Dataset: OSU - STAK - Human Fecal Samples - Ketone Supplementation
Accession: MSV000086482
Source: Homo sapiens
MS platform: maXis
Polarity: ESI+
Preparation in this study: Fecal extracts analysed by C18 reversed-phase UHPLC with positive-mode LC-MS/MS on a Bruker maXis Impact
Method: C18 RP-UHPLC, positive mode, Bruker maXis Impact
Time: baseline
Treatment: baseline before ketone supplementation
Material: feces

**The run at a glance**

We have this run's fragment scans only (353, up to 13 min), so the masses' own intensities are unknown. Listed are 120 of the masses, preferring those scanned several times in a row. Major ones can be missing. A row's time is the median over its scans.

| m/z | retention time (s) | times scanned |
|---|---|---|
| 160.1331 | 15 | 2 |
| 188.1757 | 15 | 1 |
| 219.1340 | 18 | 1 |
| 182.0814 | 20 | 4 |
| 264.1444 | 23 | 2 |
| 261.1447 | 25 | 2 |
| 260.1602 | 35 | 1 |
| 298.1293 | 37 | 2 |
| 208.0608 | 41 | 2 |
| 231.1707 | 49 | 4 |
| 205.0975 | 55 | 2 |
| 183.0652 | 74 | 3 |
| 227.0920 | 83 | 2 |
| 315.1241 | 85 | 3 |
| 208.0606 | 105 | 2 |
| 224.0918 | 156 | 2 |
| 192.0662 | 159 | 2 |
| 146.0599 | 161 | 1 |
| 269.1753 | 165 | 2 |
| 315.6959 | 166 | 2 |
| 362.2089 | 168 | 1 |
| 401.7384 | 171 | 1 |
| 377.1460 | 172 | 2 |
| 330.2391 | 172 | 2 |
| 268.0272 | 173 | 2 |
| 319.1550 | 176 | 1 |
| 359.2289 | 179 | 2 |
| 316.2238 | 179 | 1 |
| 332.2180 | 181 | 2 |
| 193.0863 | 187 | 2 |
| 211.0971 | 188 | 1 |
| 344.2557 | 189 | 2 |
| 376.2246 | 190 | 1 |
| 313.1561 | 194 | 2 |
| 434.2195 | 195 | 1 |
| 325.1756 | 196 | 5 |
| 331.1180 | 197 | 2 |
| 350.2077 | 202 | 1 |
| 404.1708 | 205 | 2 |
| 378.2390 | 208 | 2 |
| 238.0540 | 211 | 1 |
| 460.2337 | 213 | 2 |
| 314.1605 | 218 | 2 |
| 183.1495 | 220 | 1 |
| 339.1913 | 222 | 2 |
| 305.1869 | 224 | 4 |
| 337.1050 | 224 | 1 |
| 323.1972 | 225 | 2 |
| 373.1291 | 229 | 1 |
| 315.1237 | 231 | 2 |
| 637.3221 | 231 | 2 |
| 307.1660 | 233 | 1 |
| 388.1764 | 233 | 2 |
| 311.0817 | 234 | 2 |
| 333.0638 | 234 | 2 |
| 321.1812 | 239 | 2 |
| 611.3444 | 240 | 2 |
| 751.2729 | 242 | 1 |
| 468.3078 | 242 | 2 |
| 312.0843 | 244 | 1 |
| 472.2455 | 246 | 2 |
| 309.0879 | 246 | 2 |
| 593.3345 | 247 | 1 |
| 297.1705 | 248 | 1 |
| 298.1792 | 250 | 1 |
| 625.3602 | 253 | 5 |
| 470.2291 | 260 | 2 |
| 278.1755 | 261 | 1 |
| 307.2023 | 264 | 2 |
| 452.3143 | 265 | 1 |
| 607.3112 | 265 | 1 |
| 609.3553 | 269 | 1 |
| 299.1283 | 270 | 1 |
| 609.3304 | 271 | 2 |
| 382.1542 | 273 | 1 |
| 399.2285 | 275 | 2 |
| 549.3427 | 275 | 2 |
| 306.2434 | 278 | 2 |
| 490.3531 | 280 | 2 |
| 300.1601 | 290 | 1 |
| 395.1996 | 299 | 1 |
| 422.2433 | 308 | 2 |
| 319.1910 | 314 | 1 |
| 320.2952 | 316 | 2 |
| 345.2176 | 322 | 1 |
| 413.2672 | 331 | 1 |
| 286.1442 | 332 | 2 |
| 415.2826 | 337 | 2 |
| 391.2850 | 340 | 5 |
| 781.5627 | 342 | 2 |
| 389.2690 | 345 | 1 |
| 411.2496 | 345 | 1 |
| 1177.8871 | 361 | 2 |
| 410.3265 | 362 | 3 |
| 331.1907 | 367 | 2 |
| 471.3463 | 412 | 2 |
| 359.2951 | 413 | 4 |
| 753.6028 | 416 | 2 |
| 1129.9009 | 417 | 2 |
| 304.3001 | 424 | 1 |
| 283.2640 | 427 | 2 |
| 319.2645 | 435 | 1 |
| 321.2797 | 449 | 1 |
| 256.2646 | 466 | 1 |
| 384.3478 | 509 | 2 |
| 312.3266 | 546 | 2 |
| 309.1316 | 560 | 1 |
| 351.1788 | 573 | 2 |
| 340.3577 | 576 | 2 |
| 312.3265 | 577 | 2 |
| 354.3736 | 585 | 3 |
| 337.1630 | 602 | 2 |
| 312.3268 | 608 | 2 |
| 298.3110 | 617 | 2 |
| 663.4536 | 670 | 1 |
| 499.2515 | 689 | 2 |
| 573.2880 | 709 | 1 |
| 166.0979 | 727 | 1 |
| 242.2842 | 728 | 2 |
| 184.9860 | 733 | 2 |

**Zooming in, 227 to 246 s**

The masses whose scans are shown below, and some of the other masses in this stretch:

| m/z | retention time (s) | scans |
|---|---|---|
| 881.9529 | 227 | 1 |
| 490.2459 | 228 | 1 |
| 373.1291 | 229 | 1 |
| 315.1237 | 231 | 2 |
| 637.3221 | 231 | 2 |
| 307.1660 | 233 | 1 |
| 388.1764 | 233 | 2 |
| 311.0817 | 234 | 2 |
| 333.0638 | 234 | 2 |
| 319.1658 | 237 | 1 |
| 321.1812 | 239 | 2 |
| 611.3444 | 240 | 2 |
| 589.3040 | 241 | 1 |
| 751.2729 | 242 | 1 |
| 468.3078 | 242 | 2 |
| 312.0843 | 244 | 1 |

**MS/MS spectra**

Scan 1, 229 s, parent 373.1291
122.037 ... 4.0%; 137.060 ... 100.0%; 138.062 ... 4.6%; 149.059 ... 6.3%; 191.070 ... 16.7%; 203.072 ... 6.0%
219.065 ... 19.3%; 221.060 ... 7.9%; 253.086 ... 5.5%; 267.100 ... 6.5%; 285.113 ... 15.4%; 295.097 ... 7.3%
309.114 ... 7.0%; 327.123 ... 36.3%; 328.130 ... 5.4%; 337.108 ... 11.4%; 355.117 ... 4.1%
Precursor loses CH2O2 to 327.123. Peaks explained: 327.123 C19H19O5+, 137.060 C8H9O2+. Likely formula C20H20O7 ([M+H]+, ion C20H21O7+).

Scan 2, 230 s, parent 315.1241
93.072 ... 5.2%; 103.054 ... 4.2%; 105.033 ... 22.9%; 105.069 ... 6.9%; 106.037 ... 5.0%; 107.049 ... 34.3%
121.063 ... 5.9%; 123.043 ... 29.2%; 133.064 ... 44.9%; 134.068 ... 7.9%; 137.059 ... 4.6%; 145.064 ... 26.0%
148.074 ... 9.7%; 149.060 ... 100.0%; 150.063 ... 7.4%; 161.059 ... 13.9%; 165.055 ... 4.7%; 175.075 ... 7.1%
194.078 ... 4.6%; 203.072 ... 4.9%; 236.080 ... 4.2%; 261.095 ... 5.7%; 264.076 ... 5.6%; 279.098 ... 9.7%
Assigned ions: 149.060 C9H9O2+, 145.064 C10H9O+, 133.064 C9H9O+, 123.043 C7H7O2+, 107.049 C7H7O+, 105.033 C7H5O+. Likely formula C18H18O5 ([M+H]+, ion C18H19O5+). Likely class: Furanoid lignans.
Candidates for C18H18O5 [M+H]+, with the chance of each: 4-Hydroxyenterolactone, O=C1OCC(Cc2cccc(O)c2)C1Cc1ccc(O)c(O)c1 0.23; 4'-Hydroxyenterolactone, O=C1OCC(Cc2ccc(O)c(O)c2)C1Cc1cccc(O)c1 0.20; 5-Hydroxyenterolactone, O=C1OCC(Cc2cccc(O)c2)C1Cc1cc(O)cc(O)c1 0.06; 2'-Hydroxyenterolactone, O=C1OCC(Cc2cccc(O)c2O)C1Cc1cccc(O)c1 0.05; none of these 0.46

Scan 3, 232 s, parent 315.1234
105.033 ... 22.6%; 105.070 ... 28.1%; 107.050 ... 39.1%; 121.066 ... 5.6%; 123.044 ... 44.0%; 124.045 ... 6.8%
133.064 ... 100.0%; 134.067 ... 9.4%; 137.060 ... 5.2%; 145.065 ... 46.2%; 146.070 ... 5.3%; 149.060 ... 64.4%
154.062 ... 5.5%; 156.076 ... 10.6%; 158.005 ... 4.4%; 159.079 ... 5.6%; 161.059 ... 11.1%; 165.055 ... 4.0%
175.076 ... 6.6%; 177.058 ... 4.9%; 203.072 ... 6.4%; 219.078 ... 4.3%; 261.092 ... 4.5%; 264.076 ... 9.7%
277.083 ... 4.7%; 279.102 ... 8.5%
Assigned ions: 149.060 C9H9O2+, 145.065 C10H9O+, 133.064 C9H9O+. Likely formula C18H18O5 ([M+H]+, ion C18H19O5+). Likely class: Furanoid lignans.
Candidates for C18H18O5 [M+H]+, with the chance of each: 5-Hydroxyenterolactone, O=C1OCC(Cc2cccc(O)c2)C1Cc1cc(O)cc(O)c1 0.26; 4'-Hydroxyenterolactone, O=C1OCC(Cc2ccc(O)c(O)c2)C1Cc1cccc(O)c1 0.10; 4-Hydroxyenterolactone, O=C1OCC(Cc2cccc(O)c2)C1Cc1ccc(O)c(O)c1 0.08; 6'-Hydroxyenterolactone, O=C1OCC(Cc2cc(O)ccc2O)C1Cc1cccc(O)c1 0.04; 6-Hydroxyenterolactone, O=C1OCC(Cc2cccc(O)c2)C1Cc1cc(O)ccc1O 0.04; none of these 0.48

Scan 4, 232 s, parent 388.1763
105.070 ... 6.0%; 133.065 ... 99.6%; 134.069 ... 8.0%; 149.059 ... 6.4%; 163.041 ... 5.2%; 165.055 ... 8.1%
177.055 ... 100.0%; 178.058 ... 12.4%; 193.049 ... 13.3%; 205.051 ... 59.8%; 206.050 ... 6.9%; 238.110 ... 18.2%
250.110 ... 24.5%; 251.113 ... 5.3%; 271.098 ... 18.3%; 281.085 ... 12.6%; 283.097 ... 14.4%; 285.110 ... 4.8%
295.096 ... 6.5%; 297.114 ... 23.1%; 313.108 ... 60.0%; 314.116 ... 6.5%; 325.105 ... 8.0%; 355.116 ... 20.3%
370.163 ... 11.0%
Fragment formulas: 283.097 C17H15O4+, 177.055 C10H9O3+, 133.065 C9H9O+. Composition C21H26NO6+; not identified further.

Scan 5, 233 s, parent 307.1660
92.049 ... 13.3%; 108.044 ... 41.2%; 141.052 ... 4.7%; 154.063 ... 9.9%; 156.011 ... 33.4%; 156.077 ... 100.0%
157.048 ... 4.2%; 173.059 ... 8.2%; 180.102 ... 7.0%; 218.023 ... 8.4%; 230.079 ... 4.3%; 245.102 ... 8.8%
Low-mass fragments fit 108.044 C6H6NO+, 92.049 C6H6N+. No formula scored well. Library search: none.

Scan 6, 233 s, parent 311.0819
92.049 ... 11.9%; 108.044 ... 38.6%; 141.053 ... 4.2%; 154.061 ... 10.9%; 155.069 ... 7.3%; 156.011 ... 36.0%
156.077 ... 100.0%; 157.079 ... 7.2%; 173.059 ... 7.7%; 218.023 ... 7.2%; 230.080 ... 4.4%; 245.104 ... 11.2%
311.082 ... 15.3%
Fragments: 156.077 C6H10N3O2+, 156.011 C6H6NO2S+, 108.044 C6H6NO+. [M+H]+ of C12H14N4O4S, probably Sulfadimethoxine, COc1cc(NS(=O)(=O)c2ccc(N)cc2)nc(OC)n1. Likely class: Benzene and substituted derivatives.
Candidates for C12H14N4O4S [M+H]+, with the chance of each: Sulfadimethoxine, COc1cc(NS(=O)(=O)c2ccc(N)cc2)nc(OC)n1 0.79; sulphamoprine, COc1cc(OC)nc(NS(=O)(=O)c2ccc(N)cc2)n1 0.09; Sulfadoxine, COc1ncnc(NS(=O)(=O)c2ccc(N)cc2)c1OC 0.05; none of these 0.07

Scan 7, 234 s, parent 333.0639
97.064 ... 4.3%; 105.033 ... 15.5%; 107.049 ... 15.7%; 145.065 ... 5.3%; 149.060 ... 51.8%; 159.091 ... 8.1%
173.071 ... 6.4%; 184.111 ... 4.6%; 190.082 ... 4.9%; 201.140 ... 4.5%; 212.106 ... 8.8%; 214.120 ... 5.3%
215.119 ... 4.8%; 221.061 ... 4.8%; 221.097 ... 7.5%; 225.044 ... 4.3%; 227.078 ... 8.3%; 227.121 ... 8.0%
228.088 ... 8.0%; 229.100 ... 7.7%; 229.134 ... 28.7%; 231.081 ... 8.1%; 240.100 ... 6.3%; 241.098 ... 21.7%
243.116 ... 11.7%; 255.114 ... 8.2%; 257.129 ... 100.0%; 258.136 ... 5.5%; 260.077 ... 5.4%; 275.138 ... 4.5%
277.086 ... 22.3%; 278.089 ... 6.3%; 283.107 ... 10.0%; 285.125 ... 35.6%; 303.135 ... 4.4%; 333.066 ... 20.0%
Elutes with scan 6, and together they fit one molecule, C12H14N4O4S, as [M+H]+ there and [M+Na]+ here. That would make the ion C12H14N4NaO4S+.

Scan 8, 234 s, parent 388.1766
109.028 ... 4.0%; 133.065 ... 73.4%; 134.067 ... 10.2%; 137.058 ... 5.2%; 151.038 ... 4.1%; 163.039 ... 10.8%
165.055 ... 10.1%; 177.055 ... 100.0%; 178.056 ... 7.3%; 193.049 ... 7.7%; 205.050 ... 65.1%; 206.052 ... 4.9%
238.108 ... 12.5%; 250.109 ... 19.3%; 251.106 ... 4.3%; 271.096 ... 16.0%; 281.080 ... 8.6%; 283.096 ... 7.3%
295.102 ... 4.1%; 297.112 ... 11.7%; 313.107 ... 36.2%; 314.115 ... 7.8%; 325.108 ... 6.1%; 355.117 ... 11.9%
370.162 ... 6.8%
Assigned ions: 205.050 C11H9O4+, 177.055 C10H9O3+, 133.065 C9H9O+. Composition C21H26NO6+; not identified further.

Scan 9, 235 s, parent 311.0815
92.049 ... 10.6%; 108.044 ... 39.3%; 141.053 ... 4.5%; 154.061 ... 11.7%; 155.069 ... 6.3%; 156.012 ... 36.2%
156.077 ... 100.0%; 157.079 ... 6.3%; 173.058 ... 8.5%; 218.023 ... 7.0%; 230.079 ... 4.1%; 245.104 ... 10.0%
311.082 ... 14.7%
Fragment formulas: 156.077 C6H10N3O2+, 156.012 C6H6NO2S+, 108.044 C6H6NO+. [M+H]+ of C12H14N4O4S, probably Sulfadimethoxine, COc1cc(NS(=O)(=O)c2ccc(N)cc2)nc(OC)n1. Likely class: Benzene and substituted derivatives.
Candidates for C12H14N4O4S [M+H]+, with the chance of each: Sulfadimethoxine, COc1cc(NS(=O)(=O)c2ccc(N)cc2)nc(OC)n1 0.79; sulphamoprine, COc1cc(OC)nc(NS(=O)(=O)c2ccc(N)cc2)n1 0.09; Sulfadoxine, COc1ncnc(NS(=O)(=O)c2ccc(N)cc2)c1OC 0.05; none of these 0.07

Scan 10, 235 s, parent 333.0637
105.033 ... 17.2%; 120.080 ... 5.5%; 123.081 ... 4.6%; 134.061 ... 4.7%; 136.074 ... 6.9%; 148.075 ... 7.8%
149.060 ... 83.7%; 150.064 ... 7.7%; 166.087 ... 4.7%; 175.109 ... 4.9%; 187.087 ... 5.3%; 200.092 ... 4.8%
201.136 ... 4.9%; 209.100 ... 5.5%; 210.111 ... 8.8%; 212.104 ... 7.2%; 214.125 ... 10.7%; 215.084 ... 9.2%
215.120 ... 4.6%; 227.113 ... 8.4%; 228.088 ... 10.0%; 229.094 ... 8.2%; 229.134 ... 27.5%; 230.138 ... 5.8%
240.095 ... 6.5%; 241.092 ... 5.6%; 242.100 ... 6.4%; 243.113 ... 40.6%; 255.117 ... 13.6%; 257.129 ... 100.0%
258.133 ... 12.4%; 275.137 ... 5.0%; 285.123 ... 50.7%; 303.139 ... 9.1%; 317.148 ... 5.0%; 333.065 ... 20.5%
Elutes with scan 6, and the two masses fit one molecule, C12H14N4O4S, as [M+H]+ there and [M+Na]+ here. The ion is then C12H14N4NaO4S+.

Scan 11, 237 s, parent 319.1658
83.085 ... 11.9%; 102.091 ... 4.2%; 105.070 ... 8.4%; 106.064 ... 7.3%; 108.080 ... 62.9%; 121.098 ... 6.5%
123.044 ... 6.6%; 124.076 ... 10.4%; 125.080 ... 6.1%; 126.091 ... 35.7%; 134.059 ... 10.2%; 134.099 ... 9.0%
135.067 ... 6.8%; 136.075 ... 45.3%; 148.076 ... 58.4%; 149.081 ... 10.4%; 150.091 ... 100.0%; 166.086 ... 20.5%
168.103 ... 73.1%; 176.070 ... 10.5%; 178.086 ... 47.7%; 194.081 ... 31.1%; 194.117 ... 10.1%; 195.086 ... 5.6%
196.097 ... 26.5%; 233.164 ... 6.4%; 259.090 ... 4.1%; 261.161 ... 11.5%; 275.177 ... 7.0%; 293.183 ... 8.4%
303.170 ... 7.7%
Fragments: 150.091 C9H12NO+, 148.076 C9H10NO+, 108.080 C7H10N+. Best ion formula, uncertain: C17H23N2O4+.

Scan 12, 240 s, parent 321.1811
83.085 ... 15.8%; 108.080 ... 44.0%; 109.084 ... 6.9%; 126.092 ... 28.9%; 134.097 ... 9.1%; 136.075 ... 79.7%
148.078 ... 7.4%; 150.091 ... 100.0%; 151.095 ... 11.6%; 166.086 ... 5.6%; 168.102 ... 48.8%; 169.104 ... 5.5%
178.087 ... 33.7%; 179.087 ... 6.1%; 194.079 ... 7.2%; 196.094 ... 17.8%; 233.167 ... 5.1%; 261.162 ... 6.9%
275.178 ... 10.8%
Fragments: 168.102 C9H14NO2+, 150.091 C9H12NO+, 136.075 C8H10NO+, 108.080 C7H10N+. Likely formula C17H24N2O4 ([M+H]+, ion C17H25N2O4+).

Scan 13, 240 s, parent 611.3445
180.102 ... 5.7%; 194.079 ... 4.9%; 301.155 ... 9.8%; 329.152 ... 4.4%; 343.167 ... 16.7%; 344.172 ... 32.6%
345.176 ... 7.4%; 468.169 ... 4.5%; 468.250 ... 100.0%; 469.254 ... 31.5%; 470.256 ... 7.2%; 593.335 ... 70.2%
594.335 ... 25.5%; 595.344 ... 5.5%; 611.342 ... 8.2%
Fragments: 593.335 C33H45N4O6+, 329.152 C23H21O2+, 301.155 C17H21N2O3+, 180.102 C10H14NO2+. Likely formula C33H46N4O7 ([M+H]+, ion C33H47N4O7+).
Candidates for C33H46N4O7 [M+H]+, with the chance of each: CCC1C(C=C2NC(Cc3[nH]c(CC4NC(=O)C(C(C)O)=C4C)c(C)c3CCC(=O)O)=C(CCC(=O)O)C2C)NC(=O)C1C 0.06; CC=C1C(O)NC(Cc2[nH]c(C=c3[nH]c(=C(O)C4NC(=O)C(C)C4CC)c(C)c3CCC(=O)O)c(CCC(=O)O)c2C)C1C 0.06; none of these 0.88

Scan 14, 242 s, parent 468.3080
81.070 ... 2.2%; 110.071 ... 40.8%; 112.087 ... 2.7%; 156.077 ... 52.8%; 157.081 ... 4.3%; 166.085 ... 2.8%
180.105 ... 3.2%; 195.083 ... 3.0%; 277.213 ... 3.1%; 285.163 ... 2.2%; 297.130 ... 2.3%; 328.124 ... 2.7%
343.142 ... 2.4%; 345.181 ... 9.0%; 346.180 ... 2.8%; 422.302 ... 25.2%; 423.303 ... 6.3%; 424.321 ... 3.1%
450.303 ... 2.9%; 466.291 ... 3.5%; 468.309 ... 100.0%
Precursor loses CH2O2 to 422.302. Likely formula C24H41N3O6 ([M+H]+, ion C24H42N3O6+). This scan alone may not settle the call.

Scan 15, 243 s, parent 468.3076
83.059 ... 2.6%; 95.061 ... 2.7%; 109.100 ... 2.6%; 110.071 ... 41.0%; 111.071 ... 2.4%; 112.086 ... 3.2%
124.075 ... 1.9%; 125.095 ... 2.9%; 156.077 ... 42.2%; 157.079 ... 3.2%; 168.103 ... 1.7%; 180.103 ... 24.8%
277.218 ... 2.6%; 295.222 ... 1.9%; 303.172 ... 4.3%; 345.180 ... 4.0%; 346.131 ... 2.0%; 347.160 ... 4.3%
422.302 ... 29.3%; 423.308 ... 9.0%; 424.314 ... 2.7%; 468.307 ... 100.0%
Peaks explained: 422.302 C23H40N3O4+, 180.103 C10H14NO2+, 156.077 C6H10N3O2+, 125.095 C8H13O+, 112.086 C5H10N3+, 110.071 C5H8N3+. Likely formula C24H41N3O6 ([M+H]+, ion C24H42N3O6+).

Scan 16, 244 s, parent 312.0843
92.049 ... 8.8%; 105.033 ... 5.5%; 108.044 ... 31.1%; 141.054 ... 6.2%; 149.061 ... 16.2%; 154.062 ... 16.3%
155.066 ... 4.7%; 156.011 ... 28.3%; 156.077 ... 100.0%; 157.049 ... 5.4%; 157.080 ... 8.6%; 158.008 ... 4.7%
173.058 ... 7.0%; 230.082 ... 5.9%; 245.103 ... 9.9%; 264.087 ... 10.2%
Tentatively Sulfadimethoxine, COc1cc(NS(=O)(=O)c2ccc(N)cc2)nc(OC)n1 (C12H14N4O4S, [M+H]+). What was isolated is the M+1 isotope of that ion.

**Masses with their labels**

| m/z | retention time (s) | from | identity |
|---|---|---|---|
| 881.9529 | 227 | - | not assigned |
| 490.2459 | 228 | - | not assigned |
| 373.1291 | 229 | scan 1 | probably C20H20O7 [M+H]+ |
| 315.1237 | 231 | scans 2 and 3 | probably C18H18O5 [M+H]+ |
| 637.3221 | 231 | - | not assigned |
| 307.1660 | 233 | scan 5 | not assigned |
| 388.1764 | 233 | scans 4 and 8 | C21H26NO6+ |
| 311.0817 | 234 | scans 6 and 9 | likely Sulfadimethoxine, C12H14N4O4S [M+H]+, often an added standard |
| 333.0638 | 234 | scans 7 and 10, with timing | probably [M+Na]+ of the molecule that gives 311.0817 (likely Sulfadimethoxine), often an added standard |
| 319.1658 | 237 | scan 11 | tentatively C17H23N2O4+ |
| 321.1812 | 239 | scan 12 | probably C17H24N2O4 [M+H]+ |
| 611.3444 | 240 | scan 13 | probably C33H46N4O7 [M+H]+ |
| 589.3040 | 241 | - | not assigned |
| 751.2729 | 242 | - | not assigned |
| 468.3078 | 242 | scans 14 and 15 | probably C24H41N3O6 [M+H]+ |
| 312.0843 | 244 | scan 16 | perhaps an isotope peak of C12H15N4O4S+ |

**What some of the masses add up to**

- At 234 s, 2 masses probably come from one molecule, likely Sulfadimethoxine (C12H14N4O4S), often an added standard: 311.0817 [M+H]+ and 333.0638 [M+Na]+.